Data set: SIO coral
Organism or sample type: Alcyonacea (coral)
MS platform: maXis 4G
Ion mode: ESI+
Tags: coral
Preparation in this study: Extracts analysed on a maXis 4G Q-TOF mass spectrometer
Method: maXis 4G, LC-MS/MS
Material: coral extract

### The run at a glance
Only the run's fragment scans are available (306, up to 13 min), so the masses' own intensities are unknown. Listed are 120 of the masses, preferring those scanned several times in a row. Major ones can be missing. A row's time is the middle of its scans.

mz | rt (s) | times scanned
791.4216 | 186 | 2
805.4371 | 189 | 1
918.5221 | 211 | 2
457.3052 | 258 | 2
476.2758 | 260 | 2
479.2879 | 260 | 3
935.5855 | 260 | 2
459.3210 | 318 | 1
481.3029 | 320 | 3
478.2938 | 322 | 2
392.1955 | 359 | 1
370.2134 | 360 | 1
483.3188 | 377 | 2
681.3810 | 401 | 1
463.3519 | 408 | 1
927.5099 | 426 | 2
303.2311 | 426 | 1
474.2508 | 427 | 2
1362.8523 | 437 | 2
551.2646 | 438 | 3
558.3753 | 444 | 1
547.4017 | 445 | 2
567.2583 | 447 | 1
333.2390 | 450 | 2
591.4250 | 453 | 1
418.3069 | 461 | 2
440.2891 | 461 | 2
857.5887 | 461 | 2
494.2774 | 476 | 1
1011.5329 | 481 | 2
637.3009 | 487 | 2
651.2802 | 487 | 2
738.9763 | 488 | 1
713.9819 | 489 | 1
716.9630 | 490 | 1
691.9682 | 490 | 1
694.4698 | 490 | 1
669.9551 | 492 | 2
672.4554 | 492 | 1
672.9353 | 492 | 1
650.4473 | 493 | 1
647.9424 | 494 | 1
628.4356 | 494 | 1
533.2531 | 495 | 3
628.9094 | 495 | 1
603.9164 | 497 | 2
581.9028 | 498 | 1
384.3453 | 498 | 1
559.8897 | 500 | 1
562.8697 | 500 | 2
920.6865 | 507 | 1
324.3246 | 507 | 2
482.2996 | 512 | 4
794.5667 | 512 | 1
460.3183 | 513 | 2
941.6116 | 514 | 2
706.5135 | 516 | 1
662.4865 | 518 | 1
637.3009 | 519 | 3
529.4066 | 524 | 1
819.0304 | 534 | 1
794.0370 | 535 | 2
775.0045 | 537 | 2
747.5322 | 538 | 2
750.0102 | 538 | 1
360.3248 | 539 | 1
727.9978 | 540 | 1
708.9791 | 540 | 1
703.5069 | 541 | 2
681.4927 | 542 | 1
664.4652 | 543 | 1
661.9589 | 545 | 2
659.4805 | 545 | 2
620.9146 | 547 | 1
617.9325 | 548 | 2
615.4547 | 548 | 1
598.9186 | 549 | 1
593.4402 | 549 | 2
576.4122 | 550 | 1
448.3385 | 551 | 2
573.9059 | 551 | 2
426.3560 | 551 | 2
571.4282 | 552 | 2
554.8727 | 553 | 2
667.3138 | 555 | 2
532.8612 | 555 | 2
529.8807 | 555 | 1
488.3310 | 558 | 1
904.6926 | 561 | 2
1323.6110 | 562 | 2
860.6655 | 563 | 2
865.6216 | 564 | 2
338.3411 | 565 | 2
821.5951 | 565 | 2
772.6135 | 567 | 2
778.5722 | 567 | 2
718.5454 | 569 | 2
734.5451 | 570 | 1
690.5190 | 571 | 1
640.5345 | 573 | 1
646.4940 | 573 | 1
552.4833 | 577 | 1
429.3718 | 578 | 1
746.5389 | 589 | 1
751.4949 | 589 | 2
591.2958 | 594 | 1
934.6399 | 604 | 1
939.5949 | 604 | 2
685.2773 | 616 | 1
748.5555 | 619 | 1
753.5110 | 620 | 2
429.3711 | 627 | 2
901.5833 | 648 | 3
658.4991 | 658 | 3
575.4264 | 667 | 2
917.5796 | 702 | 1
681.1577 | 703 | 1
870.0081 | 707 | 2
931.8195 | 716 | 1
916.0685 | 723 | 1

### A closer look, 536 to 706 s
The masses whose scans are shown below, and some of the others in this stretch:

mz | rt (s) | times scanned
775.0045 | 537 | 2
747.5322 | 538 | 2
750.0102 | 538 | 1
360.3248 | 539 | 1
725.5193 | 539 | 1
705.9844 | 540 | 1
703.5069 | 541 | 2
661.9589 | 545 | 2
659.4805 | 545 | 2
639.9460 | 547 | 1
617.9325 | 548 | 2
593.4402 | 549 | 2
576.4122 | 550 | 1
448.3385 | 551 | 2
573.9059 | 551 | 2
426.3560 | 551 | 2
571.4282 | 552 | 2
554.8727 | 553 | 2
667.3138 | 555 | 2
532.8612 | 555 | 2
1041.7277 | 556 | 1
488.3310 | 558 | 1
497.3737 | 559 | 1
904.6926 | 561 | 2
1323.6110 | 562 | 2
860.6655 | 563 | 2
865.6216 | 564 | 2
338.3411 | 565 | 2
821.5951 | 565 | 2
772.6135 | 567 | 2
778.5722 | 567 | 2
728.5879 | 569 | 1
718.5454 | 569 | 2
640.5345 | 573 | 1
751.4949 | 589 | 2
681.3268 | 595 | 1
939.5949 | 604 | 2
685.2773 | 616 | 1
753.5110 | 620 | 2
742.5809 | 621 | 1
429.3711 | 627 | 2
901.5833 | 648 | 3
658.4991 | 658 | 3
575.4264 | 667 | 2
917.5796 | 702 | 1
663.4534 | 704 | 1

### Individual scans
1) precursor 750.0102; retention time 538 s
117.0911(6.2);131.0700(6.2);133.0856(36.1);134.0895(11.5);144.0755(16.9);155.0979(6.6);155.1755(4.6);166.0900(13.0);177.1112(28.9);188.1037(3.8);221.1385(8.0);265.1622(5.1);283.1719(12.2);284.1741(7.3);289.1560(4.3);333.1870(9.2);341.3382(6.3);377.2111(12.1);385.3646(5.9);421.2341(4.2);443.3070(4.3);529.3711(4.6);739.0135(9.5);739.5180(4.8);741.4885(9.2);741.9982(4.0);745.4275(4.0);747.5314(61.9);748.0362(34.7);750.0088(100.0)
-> Small ions: 144.0755 C5H10N3O2+, 133.0856 C6H13O3+, 131.0700 C6H11O3+, 117.0911 C6H13O2+.

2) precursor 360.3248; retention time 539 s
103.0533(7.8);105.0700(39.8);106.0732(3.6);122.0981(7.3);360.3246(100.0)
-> Ion formula C24H42NO+; adduct and structure open. (p = 1.00). Likely class: Fatty Acyls.
Fragment ions:
103.0533 C8H7+
105.0700 C8H9+
360.3246 C24H42NO+ precursor

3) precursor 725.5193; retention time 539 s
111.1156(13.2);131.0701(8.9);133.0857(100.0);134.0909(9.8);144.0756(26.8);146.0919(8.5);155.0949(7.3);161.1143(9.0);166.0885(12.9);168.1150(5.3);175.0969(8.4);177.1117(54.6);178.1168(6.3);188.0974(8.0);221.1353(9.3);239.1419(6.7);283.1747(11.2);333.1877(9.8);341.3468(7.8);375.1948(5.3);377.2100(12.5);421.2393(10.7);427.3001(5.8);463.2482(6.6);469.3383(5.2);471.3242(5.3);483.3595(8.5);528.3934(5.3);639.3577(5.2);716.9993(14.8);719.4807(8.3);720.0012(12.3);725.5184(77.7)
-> Small ions: 146.0919 C5H12N3O2+, 144.0756 C5H10N3O2+, 133.0857 C6H13O3+, 131.0701 C6H11O3+, 111.1156 C8H15+.

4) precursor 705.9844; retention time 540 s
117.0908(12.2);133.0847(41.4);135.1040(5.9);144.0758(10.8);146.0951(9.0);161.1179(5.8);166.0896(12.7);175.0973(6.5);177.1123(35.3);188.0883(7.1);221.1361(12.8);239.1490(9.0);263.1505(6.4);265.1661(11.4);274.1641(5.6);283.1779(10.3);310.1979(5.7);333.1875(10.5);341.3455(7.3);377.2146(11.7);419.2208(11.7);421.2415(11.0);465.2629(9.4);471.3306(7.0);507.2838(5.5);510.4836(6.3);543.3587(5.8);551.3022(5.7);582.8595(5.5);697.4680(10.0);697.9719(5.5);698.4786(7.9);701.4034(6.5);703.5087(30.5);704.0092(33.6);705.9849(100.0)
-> Small ions: 144.0758 C5H10N3O2+, 117.0908 C6H13O2+.

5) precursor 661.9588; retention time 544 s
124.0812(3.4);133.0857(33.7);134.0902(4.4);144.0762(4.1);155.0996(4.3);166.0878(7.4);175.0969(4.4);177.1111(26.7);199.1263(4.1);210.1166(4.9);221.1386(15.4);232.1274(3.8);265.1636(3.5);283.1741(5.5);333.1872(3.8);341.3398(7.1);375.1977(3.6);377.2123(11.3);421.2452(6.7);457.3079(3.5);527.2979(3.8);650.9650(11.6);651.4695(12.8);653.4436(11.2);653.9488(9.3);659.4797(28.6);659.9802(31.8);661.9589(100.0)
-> Small ions: 144.0762 C5H10N3O2+, 133.0857 C6H13O3+.

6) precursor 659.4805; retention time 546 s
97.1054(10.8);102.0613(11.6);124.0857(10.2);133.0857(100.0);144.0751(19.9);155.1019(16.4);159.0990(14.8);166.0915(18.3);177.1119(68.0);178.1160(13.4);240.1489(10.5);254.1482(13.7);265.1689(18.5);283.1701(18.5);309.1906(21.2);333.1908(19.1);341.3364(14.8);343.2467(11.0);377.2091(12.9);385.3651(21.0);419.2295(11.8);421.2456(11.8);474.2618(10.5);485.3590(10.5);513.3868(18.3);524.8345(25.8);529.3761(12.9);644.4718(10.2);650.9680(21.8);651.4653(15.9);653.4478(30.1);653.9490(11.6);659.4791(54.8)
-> Small ions: 133.0857 C6H13O3+, 124.0857 C6H10N3+.

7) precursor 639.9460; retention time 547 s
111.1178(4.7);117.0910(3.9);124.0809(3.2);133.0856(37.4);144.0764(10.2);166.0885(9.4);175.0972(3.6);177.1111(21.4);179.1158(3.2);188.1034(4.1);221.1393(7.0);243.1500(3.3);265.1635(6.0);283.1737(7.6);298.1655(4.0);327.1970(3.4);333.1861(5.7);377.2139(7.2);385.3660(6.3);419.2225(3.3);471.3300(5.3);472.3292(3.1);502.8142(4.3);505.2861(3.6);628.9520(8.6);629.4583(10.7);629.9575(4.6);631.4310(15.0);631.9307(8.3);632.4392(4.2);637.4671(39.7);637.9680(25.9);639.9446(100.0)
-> Small ions: 133.0856 C6H13O3+, 117.0910 C6H13O2+.

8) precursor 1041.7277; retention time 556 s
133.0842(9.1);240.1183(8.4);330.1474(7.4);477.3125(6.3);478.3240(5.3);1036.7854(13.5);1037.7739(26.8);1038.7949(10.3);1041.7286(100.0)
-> Tentative composition C52H106NaO18+. Another ion of the same compound would help confirm this.

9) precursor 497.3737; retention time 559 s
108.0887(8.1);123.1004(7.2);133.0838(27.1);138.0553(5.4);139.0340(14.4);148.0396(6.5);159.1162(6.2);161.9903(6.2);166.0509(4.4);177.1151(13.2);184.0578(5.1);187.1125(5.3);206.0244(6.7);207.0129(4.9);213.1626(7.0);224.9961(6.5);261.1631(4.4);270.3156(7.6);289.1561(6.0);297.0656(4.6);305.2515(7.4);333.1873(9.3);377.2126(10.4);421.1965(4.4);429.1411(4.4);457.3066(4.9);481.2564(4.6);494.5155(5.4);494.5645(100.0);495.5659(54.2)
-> Small ions: 159.1162 C12H15+, 138.0553 C7H8NO2+.

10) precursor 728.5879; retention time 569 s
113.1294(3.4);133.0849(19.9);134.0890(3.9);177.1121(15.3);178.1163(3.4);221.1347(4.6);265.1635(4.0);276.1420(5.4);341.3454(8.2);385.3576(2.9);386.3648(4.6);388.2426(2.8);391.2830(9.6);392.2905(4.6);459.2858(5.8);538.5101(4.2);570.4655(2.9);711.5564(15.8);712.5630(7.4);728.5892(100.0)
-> Ion formula C38H82NO11+; adduct and structure open. (p = 0.95).
Fragment ions:
265.1635 C12H25O6+
276.1420 C12H22NO6+
391.2830 C24H39O4+
392.2905 C24H40O4+•
711.5564 C38H79O11+ loss of NH3
728.5892 C38H82NO11+ precursor

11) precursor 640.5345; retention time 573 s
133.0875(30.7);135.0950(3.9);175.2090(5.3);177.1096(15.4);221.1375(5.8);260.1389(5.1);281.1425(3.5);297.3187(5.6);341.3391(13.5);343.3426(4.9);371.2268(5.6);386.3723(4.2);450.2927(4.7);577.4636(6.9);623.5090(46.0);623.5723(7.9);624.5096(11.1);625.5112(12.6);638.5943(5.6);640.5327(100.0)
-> Ion formula C34H74NO9+; adduct and structure open. (p = 0.98). Likely class: Organooxygen compounds.
Fragment ions:
341.3391 C22H45O2+
371.2268 C16H35O9+
577.4636 C32H65O8+
623.5090 C34H71O9+ loss of NH3
640.5327 C34H74NO9+ precursor

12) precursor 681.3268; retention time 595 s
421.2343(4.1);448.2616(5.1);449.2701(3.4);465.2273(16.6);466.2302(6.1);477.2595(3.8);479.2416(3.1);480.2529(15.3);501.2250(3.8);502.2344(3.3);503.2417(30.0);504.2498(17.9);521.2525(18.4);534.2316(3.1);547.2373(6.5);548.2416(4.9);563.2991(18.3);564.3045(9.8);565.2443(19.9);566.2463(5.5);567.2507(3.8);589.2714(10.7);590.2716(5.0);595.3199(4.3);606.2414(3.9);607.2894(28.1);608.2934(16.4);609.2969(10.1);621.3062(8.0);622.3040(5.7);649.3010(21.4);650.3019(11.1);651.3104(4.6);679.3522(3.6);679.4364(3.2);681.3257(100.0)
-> Ion C37H42FN8O4+; neutral C37H41FN8O4, RDBE 21; structure open.
Fragment ions:
589.2714 C35H34FN6O2+ loss of C2H8N2O2
590.2716 C35H36N5O4+ loss of C2H6FN3
595.3199 C35H40FN6O2+ loss of C2H2N2O2
608.2934 C34H38N7O4+ loss of C3H4FN
609.2969 C35H38FN6O3+ loss of C2H4N2O
621.3062 C35H38FN8O2+ loss of C2H4O2
622.3040 C36H39FN6O3+•
649.3010 C36H38FN8O3+ loss of CH4O
681.3257 C37H42FN8O4+ precursor

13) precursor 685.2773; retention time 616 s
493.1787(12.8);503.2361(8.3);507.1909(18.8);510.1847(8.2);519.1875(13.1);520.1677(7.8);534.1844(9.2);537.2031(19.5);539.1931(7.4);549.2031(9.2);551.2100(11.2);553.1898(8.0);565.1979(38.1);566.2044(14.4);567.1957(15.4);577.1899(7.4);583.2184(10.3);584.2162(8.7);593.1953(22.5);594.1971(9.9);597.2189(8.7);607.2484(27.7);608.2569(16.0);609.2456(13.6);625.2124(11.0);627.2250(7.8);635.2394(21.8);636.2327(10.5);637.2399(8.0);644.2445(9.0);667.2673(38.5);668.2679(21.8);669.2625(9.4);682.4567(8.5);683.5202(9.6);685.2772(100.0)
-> C35H43ClFN4O7+ fits the precursor's mass; [M+H]+ of C35H42ClFN4O7. Structure not assigned.
Fragment ions:
534.1844 C31H30ClFNO4+ loss of C4H13N3O3
577.1899 C32H31ClFN2O5+
583.2184 C31H36ClN2O7+ loss of C4H7FN2
593.1953 C33H33ClFNO6+•
607.2484 C33H37ClFN4O4+ loss of C2H6O3
625.2124 C33H35ClFN2O7+ loss of C2H8N2
627.2250 C33H37ClFN2O7+ loss of C2H6N2
635.2394 C34H37ClFN4O5+
637.2399 C33H38ClN4O7+ loss of C2H5F
667.2673 C35H41ClFN4O6+ loss of H2O
669.2625 C35H41ClFN3O7+•
685.2772 C35H43ClFN4O7+ precursor

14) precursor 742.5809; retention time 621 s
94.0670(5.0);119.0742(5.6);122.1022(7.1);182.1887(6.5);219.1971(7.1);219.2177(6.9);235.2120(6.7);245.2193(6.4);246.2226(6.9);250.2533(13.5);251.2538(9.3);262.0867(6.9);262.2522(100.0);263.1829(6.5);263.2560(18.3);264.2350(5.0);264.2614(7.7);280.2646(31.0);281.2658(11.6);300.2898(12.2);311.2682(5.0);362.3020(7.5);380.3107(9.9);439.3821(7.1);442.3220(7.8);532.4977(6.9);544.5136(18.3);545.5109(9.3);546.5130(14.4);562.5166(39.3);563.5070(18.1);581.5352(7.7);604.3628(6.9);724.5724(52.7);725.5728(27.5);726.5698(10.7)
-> C42H80NO9+; most likely C42H79NO9 as [M+H]+. No structure assigned. (p = 0.94). Likely class: Sphingolipids.
Fragment ions:
250.2533 C17H32N+
262.2522 C18H32N+
300.2898 C18H38NO2+
545.5109 C33H69O5+ loss of C9H11NO4
546.5130 C40H66+•
562.5166 C36H68NO3+ loss of C6H12O6
563.5070 C39H65NO+•
724.5724 C42H78NO8+ loss of H2O

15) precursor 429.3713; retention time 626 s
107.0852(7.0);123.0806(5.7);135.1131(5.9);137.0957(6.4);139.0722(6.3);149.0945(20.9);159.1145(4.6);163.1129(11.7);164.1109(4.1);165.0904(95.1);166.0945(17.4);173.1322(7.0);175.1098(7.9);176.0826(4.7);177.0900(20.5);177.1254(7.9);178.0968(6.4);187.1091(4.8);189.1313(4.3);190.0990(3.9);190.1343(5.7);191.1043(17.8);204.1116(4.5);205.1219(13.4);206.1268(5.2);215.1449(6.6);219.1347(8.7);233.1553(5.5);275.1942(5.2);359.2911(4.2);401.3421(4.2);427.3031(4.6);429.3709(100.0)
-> Ion formula C29H49O2+; adduct and structure open. (p = 0.99).
Fragment ions:
107.0852 C8H11+
123.0806 C8H11O+
137.0957 C9H13O+
165.0904 C10H13O2+
173.1322 C13H17+
177.0900 C11H13O2+
205.1219 C13H17O2+
401.3421 C27H45O2+ loss of C2H4
429.3709 C29H49O2+ precursor

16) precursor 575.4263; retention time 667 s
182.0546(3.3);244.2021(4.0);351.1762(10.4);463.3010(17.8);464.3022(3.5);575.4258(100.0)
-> Ion formula C33H60NaO6+; adduct and structure open. (p = 0.93).
Fragment ions:
351.1762 C17H28NaO6+
463.3010 C25H44NaO6+ loss of C8H16
575.4258 C33H60NaO6+ precursor

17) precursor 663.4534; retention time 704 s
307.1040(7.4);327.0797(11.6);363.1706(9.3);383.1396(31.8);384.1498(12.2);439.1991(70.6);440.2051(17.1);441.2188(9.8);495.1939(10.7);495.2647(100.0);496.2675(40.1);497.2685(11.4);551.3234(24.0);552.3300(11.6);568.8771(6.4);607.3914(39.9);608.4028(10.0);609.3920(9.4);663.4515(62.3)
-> Neutral formula C42H63O4P ([M+H]+); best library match Tris(2,4-di-tert-butylphenyl)phosphate, SMILES c1c(C(C)(C)C)ccc(OP(=O)(Oc2ccc(C(C)(C)C)cc2C(C)(C)C)Oc2ccc(C(C)(C)C)cc2C(C)(C)C)c1C(C)(C)C. Class: Organic acids and derivatives / Organic phosphoric acids and derivatives.
Fragment ions:
383.1396 C22H24O4P+
495.2647 C30H40O4P+ loss of C12H24
607.3914 C38H56O4P+ loss of C4H8
663.4515 C42H64O4P+ precursor

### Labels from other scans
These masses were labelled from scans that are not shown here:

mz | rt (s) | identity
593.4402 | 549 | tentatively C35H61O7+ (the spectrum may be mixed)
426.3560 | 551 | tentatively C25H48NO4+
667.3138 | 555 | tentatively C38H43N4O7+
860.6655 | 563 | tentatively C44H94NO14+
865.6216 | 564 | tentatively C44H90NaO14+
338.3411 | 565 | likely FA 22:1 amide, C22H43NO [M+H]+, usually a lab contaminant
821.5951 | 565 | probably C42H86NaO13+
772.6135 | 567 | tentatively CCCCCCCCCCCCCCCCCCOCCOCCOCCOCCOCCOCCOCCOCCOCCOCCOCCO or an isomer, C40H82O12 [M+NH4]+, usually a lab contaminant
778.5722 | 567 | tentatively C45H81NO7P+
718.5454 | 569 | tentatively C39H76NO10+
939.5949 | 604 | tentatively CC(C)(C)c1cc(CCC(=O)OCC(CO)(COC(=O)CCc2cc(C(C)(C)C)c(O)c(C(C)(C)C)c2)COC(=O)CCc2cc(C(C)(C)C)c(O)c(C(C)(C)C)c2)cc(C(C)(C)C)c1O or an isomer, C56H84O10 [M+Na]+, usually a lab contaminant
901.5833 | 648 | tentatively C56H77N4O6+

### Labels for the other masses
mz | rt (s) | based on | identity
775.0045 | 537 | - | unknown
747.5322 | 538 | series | probably an ethoxylated polymer, one of a series 44.026 Da apart in neutral mass
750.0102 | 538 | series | probably an ethoxylated polymer, one of a series 44.026 Da apart in neutral mass
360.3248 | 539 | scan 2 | C24H42NO+
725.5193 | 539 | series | probably an ethoxylated polymer, one of a series 44.026 Da apart in neutral mass
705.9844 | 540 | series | probably an ethoxylated polymer, one of a series 44.026 Da apart in neutral mass
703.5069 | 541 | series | probably an ethoxylated polymer, one of a series 44.026 Da apart in neutral mass
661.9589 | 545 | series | probably an ethoxylated polymer, one of a series 44.026 Da apart in neutral mass
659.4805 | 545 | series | probably an ethoxylated polymer, one of a series 44.026 Da apart in neutral mass
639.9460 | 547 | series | probably an ethoxylated polymer, one of a series 44.026 Da apart in neutral mass
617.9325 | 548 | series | probably an ethoxylated polymer, one of a series 44.026 Da apart in neutral mass
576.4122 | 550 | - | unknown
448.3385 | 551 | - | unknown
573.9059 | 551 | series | probably an ethoxylated polymer, one of a series 44.026 Da apart in neutral mass
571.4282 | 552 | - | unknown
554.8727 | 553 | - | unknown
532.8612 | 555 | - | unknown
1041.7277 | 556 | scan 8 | tentatively C52H106NaO18+
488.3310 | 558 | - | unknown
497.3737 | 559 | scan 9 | unknown
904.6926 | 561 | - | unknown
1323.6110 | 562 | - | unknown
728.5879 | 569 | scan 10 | C38H82NO11+
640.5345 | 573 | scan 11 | C34H74NO9+
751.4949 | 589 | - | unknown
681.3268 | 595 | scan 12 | C37H42FN8O4+
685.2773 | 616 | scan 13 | probably C35H42ClFN4O7 [M+H]+
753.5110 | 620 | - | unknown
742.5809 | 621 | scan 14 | probably C42H79NO9 [M+H]+
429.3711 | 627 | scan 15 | C29H49O2+
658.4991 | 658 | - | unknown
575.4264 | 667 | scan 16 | C33H60NaO6+
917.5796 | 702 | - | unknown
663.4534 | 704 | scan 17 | putatively Tris(2,4-di-tert-butylphenyl)phosphate, C42H63O4P [M+H]+, usually a lab contaminant